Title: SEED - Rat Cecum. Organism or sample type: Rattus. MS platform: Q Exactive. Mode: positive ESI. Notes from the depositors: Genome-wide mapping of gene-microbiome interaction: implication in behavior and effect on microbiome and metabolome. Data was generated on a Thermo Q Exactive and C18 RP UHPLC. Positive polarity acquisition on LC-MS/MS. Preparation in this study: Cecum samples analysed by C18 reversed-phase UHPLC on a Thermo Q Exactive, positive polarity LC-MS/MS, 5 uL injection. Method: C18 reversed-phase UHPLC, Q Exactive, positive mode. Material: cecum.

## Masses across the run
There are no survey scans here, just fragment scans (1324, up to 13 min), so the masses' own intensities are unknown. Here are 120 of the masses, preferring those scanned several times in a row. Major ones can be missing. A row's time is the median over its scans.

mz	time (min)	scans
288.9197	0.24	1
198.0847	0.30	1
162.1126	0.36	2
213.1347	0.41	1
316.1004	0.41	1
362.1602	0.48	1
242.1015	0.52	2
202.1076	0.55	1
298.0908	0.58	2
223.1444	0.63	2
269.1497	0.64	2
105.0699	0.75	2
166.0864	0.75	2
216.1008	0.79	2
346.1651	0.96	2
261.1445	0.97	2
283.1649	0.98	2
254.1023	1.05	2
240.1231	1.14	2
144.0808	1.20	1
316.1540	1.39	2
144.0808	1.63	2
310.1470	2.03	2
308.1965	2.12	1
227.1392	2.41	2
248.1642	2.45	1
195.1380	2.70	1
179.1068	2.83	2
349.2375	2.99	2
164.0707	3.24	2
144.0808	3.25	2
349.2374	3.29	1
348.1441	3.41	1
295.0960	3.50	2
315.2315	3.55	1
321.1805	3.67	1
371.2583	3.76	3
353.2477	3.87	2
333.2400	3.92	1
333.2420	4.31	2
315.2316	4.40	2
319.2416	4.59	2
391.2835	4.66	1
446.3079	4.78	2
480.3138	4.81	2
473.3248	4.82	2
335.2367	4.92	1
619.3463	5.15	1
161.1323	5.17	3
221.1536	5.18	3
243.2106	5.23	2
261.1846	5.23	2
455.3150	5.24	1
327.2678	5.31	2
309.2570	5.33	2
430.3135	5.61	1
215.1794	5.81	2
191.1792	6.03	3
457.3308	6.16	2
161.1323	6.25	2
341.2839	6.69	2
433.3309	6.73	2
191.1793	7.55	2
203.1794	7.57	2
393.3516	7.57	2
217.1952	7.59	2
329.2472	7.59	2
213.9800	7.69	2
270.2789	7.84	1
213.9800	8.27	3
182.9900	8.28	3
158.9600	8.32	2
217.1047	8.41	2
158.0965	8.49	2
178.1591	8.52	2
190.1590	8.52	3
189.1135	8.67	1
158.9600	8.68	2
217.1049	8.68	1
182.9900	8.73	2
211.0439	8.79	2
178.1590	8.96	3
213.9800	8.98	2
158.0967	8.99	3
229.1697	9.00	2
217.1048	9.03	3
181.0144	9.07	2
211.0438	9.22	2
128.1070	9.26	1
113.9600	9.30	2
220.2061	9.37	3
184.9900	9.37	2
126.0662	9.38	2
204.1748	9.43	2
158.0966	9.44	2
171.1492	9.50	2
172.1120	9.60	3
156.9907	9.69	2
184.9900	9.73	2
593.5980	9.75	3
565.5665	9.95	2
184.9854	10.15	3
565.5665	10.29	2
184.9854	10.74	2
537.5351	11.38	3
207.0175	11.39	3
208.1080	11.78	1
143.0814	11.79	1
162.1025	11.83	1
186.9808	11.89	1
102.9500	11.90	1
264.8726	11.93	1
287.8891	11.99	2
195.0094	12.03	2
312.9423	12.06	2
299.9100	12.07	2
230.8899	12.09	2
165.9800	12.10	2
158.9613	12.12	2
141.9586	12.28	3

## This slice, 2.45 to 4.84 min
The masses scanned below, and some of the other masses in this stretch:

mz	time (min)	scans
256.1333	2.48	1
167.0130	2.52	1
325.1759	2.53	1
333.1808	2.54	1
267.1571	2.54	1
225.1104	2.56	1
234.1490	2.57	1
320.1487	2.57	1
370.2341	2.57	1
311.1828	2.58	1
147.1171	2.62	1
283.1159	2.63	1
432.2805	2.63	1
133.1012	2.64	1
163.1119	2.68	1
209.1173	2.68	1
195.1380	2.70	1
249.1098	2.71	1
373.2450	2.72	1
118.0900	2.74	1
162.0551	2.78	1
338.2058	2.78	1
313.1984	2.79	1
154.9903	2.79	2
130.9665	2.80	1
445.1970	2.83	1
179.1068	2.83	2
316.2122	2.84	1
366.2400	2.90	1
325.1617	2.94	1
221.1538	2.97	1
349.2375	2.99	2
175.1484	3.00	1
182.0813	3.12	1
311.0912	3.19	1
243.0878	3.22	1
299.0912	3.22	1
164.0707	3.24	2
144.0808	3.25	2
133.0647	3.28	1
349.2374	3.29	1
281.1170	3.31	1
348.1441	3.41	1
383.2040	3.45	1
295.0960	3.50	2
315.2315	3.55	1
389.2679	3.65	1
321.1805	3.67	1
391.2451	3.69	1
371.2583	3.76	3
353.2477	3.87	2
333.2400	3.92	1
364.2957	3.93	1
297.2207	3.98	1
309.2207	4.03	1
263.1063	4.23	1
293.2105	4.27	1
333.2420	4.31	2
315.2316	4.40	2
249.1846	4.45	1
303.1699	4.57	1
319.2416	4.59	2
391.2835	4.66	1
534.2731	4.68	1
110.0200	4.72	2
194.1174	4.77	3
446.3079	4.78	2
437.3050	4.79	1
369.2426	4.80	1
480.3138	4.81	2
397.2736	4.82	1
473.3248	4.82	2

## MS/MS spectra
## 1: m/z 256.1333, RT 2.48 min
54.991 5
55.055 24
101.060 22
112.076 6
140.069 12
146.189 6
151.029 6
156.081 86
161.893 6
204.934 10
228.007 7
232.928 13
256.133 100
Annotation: Ion formula probably C16H18NO2+. A better scan would help confirm this.
Assigned peaks: 256.133: C16H18NO2+ (precursor) | 156.081: C11H10N+ | 112.076: C6H10NO+ | 101.060: C5H9O2+ | 55.055: C4H7+

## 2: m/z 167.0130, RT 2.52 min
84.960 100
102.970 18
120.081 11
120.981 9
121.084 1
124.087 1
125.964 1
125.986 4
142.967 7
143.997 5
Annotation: Likely calcium adduct ion: CaC5H7N2O2+.

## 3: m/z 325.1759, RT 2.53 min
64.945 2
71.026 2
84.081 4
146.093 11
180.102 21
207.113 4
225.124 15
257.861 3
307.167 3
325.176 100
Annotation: Ion formula probably C16H25N2O5+. A better scan would help confirm this.
Assigned peaks: 325.176: C16H25N2O5+ (precursor) | 225.124: C11H17N2O3+ | 207.113: C11H15N2O2+ | 180.102: C10H14NO2+ | 84.081: C5H10N+

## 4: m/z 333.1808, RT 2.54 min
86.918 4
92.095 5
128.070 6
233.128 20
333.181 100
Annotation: C18H25N2O4+; most likely C18H24N2O4 as [M+H]+. No structure assigned.
Assigned peaks: 333.181: C18H25N2O4+ (precursor) | 233.128: C13H17N2O2+ | 128.070: C6H10NO2+

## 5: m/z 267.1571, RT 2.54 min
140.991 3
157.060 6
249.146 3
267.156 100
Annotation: Ion formula probably C13H24NaO4+. A better scan would help confirm this.

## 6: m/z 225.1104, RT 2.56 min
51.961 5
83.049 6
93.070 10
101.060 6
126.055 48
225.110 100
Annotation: Fragments with one fitting formula: 101.060 C5H9O2+, 93.070 C7H9+, 83.049 C5H7O+.

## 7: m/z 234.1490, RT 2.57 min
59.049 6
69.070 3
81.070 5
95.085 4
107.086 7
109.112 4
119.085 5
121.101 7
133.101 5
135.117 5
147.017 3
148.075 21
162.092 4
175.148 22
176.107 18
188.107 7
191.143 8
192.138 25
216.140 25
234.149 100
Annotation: Ion formula probably C14H20NO2+.
Assigned peaks: 234.149: C14H20NO2+ (precursor) | 192.138: C12H18NO+ | 191.143: C13H19O+ | 188.107: C12H14NO+ | 176.107: C11H14NO+ | 175.148: C13H19+ | 162.092: C10H12NO+ | 148.075: C9H10NO+ | 135.117: C10H15+ | 133.101: C10H13+ | 121.101: C9H13+ | 119.085: C9H11+ | 107.086: C8H11+ | 95.085: C7H11+ | 81.070: C6H9+ | 69.070: C5H9+ | 59.049: C3H7O+

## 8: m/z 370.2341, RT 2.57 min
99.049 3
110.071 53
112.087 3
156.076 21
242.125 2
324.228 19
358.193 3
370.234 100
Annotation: Ion formula probably C18H32N3O5+. Likely class: Carboxylic acids and derivatives.
Assigned peaks: 370.234: C18H32N3O5+ (precursor) | 324.228: C17H30N3O3+ | 156.076: C6H10N3O2+ | 112.087: C5H10N3+ | 110.071: C5H8N3+

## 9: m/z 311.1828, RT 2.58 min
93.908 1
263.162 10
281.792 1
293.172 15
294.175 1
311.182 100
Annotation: C15H28NaO5+; most likely C15H28O5 as [M+Na]+. No structure assigned.
Assigned peaks: 311.182: C15H28NaO5+ (precursor) | 293.172: C15H26NaO4+ | 263.162: C14H24NaO3+

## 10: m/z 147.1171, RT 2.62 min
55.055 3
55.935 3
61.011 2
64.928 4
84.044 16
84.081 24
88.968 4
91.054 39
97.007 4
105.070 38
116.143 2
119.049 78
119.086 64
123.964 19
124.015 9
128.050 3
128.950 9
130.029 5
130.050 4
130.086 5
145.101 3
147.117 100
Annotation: Losses from the precursor: C2H4 to 119.086, C3H6 to 105.070, C4H8 to 91.054. Fragments with one fitting formula: 119.086 C9H11+, 105.070 C8H9+, 91.054 C7H7+. Often a marker: 91.054 (benzyl or tropylium); isomers are possible.

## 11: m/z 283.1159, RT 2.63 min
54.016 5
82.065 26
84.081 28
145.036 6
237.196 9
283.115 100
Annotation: Fragments with one fitting formula: 84.081 C5H10N+, 82.065 C5H8N+. Often a marker: 84.081 (lysine or pipecolate immonium); isomers are possible.

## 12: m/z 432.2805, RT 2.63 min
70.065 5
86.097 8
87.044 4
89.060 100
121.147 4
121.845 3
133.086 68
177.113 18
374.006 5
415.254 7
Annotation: Likely Nonaethylene glycol, OCCOCCOCCOCCOCCOCCOCCOCCOCCO (C18H38O10, [M+NH4]+).
Assigned peaks: 415.254: C18H39O10+ | 177.113: C8H17O4+ (*CCOCCOCCOCCO) | 133.086: C6H13O3+ (*CCOCCOCCO) | 89.060: C4H9O2+ (*CCOCCO)
Structure candidates for C18H38O10 [M+NH4]+, most likely first: Nonaethylene glycol, OCCOCCOCCOCCOCCOCCOCCOCCOCCO: 0.87 | not listed: 0.13

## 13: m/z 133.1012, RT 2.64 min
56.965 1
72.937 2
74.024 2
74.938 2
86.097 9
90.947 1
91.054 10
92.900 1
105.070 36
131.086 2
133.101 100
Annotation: Losses from the precursor: C2H4 to 105.070, C3H6 to 91.054. Fragments with one fitting formula: 131.086 C10H11+, 105.070 C8H9+, 91.054 C7H7+. Often a marker: 91.054 (benzyl or tropylium); isomers are possible.

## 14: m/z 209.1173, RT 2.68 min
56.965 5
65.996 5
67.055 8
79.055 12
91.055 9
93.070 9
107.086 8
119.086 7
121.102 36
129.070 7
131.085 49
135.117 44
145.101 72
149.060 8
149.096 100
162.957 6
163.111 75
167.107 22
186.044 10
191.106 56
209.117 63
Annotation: Tentatively 12-hydroxyjasmonic acid, O=C(O)CC1CCC(=O)C1CC=CCCO or a related isomer (C12H18O4, [M+H-H2O]+).
Assigned peaks: 209.117: C12H17O3+ (precursor) | 191.106: C12H15O2+ | 167.107: C10H15O2+ | 163.111: C11H15O+ | 149.096: C10H13O+ | 149.060: C9H9O2+ | 145.101: C11H13+ | 135.117: C10H15+ | 131.085: C10H11+ | 129.070: C10H9+ | 121.102: C9H13+ | 119.086: C9H11+ | 107.086: C8H11+ | 93.070: C7H9+ | 91.055: C7H7+ | 79.055: C6H7+ | 67.055: C5H7+
Structure candidates for C12H18O4 [M+H-H2O]+, most likely first: 12-hydroxyjasmonic acid, O=C(O)CC1CCC(=O)C1CC=CCCO: 0.22 | 4'-hydroxyjasmonic acid, CC(O)C=CCC1C(=O)CCC1CC(=O)O: 0.06 | not listed: 0.72

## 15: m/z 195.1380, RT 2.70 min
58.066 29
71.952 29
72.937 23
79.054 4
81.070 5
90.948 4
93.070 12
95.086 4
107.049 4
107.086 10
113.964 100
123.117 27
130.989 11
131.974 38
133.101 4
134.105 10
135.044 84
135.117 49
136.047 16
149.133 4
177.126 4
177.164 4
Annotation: C12H19O2+; most likely C12H18O2 as [M+H]+. No structure assigned. Some main peaks are unassigned, so the spectrum may be mixed.

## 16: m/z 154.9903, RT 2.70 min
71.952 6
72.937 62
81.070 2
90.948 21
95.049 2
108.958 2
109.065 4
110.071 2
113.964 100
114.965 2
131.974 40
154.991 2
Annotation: Likely inorganic or metal-containing ion.

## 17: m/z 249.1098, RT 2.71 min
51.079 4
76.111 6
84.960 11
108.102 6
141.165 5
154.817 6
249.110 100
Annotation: The ion is C12H18NaO4+. This ion alone may not settle the call.

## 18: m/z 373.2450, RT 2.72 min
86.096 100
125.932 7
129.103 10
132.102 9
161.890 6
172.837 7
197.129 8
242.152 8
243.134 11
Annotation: Tentatively Leu-Gln-Ile, CCC(C)C(NC(=O)C(CCC(N)=O)NC(=O)C(N)CC(C)C)C(=O)O or a related isomer (C17H32N4O5, [M+H]+).
Assigned peaks: 243.134: C11H19N2O4+ | 197.129: C10H17N2O2+ | 132.102: C6H14NO2+ | 129.103: C6H13N2O+ | 86.096: C5H12N+

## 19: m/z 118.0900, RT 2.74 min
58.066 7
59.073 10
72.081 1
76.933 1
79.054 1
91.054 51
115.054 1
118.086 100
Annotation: Unknown.

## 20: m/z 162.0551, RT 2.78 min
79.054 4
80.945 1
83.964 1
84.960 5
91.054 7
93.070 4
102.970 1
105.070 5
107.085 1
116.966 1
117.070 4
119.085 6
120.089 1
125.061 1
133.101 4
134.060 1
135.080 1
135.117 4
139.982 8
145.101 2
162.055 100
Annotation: Ion formula probably C9H8NO2+. A better scan would help confirm this.

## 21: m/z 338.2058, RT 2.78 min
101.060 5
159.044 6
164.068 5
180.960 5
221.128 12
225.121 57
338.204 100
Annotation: C15H29N3NaO4+; most likely C15H29N3O4 as [M+Na]+. No structure assigned. A better scan would help confirm this.
Assigned peaks: 338.204: C15H29N3NaO4+ (precursor) | 225.121: C9H18N2NaO3+ | 221.128: C12H17N2O2+ | 164.068: C7H11NNaO2+ | 159.044: C10H7O2+ | 101.060: C5H9O2+

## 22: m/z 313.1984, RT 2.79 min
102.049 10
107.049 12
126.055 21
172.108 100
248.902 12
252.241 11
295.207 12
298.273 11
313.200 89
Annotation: Fragments with one fitting formula: 107.049 C7H7O+.

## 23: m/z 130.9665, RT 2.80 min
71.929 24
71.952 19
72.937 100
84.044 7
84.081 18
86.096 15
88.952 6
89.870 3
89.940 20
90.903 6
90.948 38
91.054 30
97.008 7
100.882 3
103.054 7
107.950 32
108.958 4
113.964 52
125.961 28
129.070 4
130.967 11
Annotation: Likely inorganic or metal-containing ion.

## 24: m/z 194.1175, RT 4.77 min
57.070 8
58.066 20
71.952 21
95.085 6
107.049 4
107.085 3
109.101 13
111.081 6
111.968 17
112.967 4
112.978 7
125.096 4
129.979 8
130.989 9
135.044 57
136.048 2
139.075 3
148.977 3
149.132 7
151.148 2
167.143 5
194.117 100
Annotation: C11H16NO2+; most likely C11H16NO2 as [M]+. No structure assigned.
Assigned peaks: 194.117: C11H16NO2+ (precursor) | 139.075: C8H11O2+ | 135.044: C8H7O2+ | 125.096: C8H13O+ | 111.081: C7H11O+ | 109.101: C8H13+ | 107.085: C8H11+ | 107.049: C7H7O+ | 95.085: C7H11+ | 58.066: C3H8N+ | 57.070: C4H9+
Structure candidates for C11H16NO2 [M]+, most likely first: (4-carboxyphenyl)methyl-trimethylazanium, C[N+](C)(C)Cc1ccc(C(=O)O)cc1: 0.48 | (3-carboxyphenyl)methyl-trimethylazanium, C[N+](C)(C)Cc1cccc(C(=O)O)c1: 0.03 | not listed: 0.49

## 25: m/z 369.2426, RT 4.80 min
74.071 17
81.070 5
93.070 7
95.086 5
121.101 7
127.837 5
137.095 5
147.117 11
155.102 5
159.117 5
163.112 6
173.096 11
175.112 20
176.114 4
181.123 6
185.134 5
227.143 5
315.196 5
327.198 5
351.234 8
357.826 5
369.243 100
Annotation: Ion formula probably C24H33O3+.
Assigned peaks: 369.243: C24H33O3+ (precursor) | 315.196: C20H27O3+ | 227.143: C16H19O+ | 181.123: C11H17O2+ | 175.112: C12H15O+ | 173.096: C12H13O+ | 163.112: C11H15O+ | 159.117: C12H15+ | 147.117: C11H15+ | 121.101: C9H13+ | 95.086: C7H11+ | 93.070: C7H9+ | 81.070: C6H9+
Structure candidates for C24H32O3 [M+H]+, most likely first: 3-Oxochola-1,4,6-trien-24-oic acid, CC(CCC(=O)O)C1CCC2C3C=CC4=CC(=O)C=CC4(C)C3CCC12C: 0.05 | CC1CC12CC1C3CCC4=CC(=O)CCC4(C)C3=CCC1(C)C2C(=O)CO: 0.05 | CC=C1CC2C3CCC4=CC(=O)CCC4(C)C3=CCC2(C)C1(C)C(=O)CO: 0.05 | CCC12CCC(=O)C=C1CCC1C2=CCC2(C)C1CCCC21CCC(=O)O1: 0.04 | not listed: 0.81

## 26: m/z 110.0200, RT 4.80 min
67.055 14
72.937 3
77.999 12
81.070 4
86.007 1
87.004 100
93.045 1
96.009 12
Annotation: Likely inorganic or metal-containing ion. A better scan would help confirm this.

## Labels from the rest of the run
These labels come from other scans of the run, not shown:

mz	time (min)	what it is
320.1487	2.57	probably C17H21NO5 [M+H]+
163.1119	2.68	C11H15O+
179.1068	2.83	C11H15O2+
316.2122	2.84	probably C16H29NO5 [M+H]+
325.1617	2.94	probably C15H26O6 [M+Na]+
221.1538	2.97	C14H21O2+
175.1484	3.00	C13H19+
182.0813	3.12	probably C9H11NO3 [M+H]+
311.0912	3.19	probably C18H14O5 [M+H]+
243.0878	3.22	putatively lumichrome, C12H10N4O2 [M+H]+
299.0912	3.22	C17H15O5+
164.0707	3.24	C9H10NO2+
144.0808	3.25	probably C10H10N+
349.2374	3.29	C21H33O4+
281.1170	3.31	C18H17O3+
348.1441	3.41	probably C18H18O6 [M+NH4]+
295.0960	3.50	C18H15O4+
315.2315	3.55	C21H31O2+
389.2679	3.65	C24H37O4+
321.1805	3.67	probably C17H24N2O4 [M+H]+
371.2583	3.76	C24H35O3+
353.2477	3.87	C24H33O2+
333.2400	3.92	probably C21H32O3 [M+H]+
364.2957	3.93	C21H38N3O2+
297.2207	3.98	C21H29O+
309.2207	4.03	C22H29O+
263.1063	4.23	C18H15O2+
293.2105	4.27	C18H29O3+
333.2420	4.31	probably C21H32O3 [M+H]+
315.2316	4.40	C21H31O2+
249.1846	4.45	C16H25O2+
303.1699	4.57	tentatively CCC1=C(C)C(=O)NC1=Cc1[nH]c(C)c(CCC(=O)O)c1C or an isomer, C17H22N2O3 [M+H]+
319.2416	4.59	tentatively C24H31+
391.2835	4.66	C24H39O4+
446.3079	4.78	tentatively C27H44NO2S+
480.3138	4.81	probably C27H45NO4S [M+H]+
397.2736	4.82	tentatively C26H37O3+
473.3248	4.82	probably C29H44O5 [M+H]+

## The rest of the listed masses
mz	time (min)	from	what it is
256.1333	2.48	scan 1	tentatively C16H18NO2+
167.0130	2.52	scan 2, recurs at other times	probably a calcium adduct ion (perhaps background, or a peak's tail)
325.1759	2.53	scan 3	tentatively C16H25N2O5+
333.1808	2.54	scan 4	probably C18H24N2O4 [M+H]+
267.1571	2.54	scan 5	tentatively C13H24NaO4+
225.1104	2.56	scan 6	unknown
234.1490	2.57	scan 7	tentatively C14H20NO2+
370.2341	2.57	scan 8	tentatively C18H32N3O5+
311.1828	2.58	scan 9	probably C15H28O5 [M+Na]+
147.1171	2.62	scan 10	unknown
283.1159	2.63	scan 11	unknown
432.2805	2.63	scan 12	likely Nonaethylene glycol, C18H38O10 [M+NH4]+, usually a lab contaminant
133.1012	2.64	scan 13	unknown
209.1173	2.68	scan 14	tentatively 12-hydroxyjasmonic acid or an isomer, C12H18O4 [M+H-H2O]+
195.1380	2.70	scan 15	probably C12H18O2 [M+H]+ (the spectrum may be mixed)
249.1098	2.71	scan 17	probably C12H18NaO4+
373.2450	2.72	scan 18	tentatively Leu-Gln-Ile or an isomer, C17H32N4O5 [M+H]+
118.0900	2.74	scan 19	unknown
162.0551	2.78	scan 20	tentatively C9H8NO2+
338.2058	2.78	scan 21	probably C15H29N3O4 [M+Na]+
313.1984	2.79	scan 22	unknown
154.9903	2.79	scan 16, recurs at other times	probably an inorganic or metal-containing ion (perhaps background, or a peak's tail)
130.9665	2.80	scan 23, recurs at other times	probably an inorganic or metal-containing ion (perhaps background, or a peak's tail)
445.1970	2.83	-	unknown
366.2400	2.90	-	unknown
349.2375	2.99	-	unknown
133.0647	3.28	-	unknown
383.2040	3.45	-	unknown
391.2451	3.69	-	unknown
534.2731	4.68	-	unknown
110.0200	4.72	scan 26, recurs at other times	probably an inorganic or metal-containing ion (perhaps background, or a peak's tail)
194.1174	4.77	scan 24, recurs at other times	probably C11H16NO2 [M]+ (perhaps background, or a peak's tail)
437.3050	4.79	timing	probably [M+H-2H2O]+ of the molecule that gives 473.3248 (C29H44O5)
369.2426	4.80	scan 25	tentatively C24H33O3+

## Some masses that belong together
- At 4.82 min, 2 masses probably come from one molecule, C29H44O5: 473.3248 [M+H]+ and 437.3050 [M+H-2H2O]+.